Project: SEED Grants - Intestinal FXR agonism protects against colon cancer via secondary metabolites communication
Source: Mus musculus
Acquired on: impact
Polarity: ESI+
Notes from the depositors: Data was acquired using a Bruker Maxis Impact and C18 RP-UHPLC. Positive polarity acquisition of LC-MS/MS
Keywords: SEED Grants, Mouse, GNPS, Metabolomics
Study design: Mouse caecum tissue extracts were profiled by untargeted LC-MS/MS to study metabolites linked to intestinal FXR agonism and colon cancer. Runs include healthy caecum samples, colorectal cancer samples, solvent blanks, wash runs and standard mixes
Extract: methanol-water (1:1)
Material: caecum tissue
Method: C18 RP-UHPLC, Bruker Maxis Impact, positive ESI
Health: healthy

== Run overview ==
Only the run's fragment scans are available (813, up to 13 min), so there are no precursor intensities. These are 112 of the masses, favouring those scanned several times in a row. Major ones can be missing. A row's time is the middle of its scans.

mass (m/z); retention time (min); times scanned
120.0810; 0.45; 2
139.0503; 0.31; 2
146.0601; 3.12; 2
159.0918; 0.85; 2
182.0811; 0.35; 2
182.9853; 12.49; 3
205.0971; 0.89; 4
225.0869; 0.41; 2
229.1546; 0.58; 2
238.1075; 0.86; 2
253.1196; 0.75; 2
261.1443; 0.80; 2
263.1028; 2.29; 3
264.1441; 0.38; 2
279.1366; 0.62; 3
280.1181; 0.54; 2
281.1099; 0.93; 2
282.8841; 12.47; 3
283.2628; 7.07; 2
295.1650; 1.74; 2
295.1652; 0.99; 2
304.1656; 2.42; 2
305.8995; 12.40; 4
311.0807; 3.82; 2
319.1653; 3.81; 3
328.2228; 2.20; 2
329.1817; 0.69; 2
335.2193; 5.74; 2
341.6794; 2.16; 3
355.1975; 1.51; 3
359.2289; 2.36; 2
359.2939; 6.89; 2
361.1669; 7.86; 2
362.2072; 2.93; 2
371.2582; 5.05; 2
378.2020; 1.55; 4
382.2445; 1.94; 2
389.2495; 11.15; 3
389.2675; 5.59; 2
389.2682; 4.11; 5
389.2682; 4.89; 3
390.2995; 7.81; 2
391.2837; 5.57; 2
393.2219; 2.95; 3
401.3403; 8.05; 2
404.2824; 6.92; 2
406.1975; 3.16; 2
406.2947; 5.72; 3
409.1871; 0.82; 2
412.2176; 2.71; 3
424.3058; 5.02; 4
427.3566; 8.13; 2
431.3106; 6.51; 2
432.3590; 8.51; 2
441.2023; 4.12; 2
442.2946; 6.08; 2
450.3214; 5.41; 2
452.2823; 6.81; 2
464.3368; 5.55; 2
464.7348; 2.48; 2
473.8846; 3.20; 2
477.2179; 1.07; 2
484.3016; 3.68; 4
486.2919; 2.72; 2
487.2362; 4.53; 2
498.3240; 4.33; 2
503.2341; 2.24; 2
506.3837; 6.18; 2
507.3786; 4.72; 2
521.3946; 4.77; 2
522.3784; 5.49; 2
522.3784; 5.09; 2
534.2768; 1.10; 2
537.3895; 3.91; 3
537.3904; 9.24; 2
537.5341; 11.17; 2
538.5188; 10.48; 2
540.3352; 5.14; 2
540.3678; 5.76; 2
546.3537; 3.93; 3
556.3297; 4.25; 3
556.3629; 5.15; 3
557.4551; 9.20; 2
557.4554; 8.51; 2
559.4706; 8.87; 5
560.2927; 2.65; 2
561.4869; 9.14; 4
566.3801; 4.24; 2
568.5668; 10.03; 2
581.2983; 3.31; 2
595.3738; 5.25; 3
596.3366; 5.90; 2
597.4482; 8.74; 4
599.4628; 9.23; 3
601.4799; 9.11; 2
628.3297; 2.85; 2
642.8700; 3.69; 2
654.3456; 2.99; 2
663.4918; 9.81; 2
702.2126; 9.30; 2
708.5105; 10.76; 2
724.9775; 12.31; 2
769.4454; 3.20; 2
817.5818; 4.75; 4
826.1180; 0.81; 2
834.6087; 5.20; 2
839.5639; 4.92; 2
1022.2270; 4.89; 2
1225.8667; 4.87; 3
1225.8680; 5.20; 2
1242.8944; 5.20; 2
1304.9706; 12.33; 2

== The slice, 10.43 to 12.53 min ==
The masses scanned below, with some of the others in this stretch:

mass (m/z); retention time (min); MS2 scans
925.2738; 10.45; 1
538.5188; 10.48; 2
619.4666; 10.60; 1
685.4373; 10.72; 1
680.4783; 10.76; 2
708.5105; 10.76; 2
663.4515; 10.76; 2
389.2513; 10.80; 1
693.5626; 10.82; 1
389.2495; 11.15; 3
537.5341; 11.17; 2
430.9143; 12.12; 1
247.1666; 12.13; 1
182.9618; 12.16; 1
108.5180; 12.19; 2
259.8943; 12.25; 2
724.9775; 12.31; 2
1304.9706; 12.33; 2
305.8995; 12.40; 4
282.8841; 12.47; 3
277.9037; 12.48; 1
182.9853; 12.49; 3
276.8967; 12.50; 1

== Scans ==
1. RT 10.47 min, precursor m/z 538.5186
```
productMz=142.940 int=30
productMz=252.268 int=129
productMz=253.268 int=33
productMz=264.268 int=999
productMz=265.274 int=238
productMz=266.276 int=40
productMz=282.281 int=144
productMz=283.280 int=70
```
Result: Cer 18:1;O2/16:0, C34H67NO3, [M+H]+; ceramide by its class-specific fragments.
Peak formulas, by exact mass: 264.268 C18H34N+ | 252.268 C17H34N+

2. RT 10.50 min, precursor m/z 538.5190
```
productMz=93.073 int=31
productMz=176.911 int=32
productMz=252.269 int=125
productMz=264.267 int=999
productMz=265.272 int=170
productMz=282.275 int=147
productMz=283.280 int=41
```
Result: The ion is C34H68NO3+. A better scan would help confirm this.

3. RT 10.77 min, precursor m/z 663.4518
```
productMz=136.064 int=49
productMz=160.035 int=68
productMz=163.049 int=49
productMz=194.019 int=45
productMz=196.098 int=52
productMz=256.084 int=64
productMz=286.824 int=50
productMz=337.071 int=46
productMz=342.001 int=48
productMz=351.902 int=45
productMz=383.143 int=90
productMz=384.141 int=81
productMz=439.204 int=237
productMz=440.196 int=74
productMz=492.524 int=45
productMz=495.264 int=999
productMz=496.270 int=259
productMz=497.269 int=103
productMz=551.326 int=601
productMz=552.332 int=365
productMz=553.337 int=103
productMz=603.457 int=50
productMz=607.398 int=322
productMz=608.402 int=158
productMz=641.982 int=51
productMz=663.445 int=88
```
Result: Best ion formula, uncertain: C42H64O4P+. Another ion of the same compound would help confirm this.

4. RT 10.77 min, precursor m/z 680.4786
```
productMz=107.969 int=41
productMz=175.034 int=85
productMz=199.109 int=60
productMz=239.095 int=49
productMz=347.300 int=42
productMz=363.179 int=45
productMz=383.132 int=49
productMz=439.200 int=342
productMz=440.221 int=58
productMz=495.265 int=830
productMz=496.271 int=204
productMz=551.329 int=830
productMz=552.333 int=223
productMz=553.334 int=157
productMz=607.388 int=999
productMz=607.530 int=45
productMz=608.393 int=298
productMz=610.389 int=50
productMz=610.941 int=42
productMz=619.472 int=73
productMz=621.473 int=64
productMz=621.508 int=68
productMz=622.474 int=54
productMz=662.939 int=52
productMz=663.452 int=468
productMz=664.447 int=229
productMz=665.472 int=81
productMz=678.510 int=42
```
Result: Best ion formula, uncertain: C42H67NO4P+. (p = 0.86). Class: Organic phosphoric acids and derivatives.
Peak formulas, by exact mass: 664.447 C41H63NO4P+ | 663.452 C42H64O4P+ | 551.329 C34H48O4P+ | 495.265 C30H40O4P+ | 199.109 C7H20O4P+

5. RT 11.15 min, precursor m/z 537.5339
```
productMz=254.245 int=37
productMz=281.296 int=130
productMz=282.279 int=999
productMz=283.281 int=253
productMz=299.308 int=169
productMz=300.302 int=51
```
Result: [M+H]+ of C34H68N2O2; a weak lead is N-[2-(hexadecanoylamino)ethyl]hexadecanamide, CCCCCCCCCCCCCCCC(=O)NCCNC(=O)CCCCCCCCCCCCCCC or something close to it. A better scan would help confirm this. (p = 0.69).
Peak formulas, by exact mass: 282.279 C18H36NO+ | 281.296 C18H37N2+

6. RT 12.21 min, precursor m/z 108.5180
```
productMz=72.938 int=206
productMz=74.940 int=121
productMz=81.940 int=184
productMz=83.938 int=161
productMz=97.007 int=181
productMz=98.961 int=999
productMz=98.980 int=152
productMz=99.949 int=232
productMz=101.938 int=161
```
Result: Reads as inorganic or metal-containing ion. (p = 0.80)

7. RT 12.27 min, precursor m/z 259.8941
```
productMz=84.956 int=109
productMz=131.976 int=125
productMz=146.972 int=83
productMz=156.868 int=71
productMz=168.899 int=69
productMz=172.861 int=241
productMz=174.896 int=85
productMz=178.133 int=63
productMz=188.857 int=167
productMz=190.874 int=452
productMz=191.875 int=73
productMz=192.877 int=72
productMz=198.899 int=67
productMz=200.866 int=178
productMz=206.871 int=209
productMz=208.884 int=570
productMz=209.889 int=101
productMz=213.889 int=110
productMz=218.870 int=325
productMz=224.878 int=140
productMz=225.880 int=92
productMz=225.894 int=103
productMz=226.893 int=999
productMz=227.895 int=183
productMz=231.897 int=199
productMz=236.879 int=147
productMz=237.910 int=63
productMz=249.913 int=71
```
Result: Reads as inorganic or metal-containing ion. (p = 0.80)

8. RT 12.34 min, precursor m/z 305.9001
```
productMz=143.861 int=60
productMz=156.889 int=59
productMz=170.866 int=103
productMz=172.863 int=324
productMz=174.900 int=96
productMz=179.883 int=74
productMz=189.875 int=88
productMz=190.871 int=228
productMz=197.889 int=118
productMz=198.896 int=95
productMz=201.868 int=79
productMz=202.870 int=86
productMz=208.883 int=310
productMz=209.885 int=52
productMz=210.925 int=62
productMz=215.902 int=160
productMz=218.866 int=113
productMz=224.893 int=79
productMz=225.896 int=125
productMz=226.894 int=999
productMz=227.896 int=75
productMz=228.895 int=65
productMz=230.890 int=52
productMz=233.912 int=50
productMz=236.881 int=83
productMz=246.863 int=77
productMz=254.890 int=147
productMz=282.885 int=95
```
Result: Reads as inorganic or metal-containing ion. (p = 0.80)

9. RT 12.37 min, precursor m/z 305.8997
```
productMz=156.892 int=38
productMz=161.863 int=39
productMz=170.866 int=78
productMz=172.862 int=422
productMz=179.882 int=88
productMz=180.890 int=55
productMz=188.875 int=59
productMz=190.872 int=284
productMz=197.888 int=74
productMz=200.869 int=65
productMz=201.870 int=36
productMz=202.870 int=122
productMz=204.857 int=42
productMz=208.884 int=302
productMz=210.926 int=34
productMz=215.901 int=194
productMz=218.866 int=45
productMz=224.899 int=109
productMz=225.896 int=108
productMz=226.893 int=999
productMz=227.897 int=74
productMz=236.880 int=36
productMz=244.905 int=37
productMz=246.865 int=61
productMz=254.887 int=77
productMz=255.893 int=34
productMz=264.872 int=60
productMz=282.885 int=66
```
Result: Reads as inorganic or metal-containing ion. (p = 0.80)

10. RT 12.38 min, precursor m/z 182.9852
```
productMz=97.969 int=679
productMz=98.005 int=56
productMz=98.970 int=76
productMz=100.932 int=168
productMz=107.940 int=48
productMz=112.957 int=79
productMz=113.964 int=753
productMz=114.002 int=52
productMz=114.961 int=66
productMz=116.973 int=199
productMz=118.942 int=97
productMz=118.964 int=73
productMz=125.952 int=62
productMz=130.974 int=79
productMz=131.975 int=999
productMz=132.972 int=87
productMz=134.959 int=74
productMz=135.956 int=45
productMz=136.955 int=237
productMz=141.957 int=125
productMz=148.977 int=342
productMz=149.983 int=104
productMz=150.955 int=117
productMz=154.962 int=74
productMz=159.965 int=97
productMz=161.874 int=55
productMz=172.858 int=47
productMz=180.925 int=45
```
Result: Reads as inorganic or metal-containing ion. (p = 0.80)

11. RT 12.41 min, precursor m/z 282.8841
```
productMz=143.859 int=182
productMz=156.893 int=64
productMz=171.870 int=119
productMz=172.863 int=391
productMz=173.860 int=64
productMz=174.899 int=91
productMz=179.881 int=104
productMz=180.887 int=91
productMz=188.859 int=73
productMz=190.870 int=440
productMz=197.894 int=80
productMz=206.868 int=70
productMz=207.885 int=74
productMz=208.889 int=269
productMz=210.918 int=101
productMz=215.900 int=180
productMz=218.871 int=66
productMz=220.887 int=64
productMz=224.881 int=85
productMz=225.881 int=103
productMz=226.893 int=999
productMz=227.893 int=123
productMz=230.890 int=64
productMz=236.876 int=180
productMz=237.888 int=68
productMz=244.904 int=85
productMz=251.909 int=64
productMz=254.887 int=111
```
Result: Reads as inorganic or metal-containing ion. (p = 0.80)

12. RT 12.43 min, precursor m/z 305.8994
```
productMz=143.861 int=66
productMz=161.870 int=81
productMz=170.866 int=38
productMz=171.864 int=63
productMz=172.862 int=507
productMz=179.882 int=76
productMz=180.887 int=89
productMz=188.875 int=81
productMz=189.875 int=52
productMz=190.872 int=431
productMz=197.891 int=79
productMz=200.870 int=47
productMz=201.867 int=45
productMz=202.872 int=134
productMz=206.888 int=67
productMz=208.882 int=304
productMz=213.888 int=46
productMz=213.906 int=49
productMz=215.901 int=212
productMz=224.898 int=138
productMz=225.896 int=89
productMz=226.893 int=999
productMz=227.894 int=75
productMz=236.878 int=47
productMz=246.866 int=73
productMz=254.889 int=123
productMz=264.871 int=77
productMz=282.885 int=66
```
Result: Reads as inorganic or metal-containing ion. (p = 0.80)

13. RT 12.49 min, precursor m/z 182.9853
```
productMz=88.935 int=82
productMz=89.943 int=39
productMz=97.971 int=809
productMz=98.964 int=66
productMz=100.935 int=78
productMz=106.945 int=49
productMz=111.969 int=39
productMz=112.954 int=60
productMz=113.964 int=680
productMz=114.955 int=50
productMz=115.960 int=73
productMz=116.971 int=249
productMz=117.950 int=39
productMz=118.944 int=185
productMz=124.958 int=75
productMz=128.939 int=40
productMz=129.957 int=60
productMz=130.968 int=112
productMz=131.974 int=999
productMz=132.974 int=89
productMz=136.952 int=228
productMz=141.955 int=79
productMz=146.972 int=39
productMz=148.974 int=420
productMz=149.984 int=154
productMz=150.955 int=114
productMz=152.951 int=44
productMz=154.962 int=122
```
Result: Reads as inorganic or metal-containing ion. (p = 0.80)

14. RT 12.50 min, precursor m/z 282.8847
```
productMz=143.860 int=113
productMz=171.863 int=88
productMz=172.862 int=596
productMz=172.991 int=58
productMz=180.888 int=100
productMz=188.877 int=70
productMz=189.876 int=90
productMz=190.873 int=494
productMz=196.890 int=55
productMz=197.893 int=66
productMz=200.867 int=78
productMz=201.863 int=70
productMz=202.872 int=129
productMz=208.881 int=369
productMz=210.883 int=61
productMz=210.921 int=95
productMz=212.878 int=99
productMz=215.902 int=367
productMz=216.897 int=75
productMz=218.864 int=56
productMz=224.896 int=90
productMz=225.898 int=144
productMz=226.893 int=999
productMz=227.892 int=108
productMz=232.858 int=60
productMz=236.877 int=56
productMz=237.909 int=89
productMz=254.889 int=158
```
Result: Reads as inorganic or metal-containing ion. (p = 0.80)

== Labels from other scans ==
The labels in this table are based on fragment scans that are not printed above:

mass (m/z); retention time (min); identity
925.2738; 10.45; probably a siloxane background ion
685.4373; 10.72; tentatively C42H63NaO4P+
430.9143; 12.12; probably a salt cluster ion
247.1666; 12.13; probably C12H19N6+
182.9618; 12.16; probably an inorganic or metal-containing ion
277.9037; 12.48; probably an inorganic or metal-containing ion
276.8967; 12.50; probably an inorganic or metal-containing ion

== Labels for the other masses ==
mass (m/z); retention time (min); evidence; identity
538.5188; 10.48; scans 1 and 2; Cer 18:1;O2/16:0, C34H67NO3 [M+H]+
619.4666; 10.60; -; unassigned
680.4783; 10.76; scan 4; tentatively C42H67NO4P+
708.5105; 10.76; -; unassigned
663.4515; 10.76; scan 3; tentatively C42H64O4P+
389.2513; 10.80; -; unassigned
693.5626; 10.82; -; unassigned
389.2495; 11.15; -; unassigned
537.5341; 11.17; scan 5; tentatively N-[2-(hexadecanoylamino)ethyl]hexadecanamide or an isomer, C34H68N2O2 [M+H]+, usually a lab contaminant
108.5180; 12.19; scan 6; probably an inorganic or metal-containing ion
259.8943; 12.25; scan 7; probably an inorganic or metal-containing ion
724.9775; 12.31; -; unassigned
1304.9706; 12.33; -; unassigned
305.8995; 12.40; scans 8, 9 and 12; probably an inorganic or metal-containing ion
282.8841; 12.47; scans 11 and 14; probably an inorganic or metal-containing ion
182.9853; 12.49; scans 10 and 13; probably an inorganic or metal-containing ion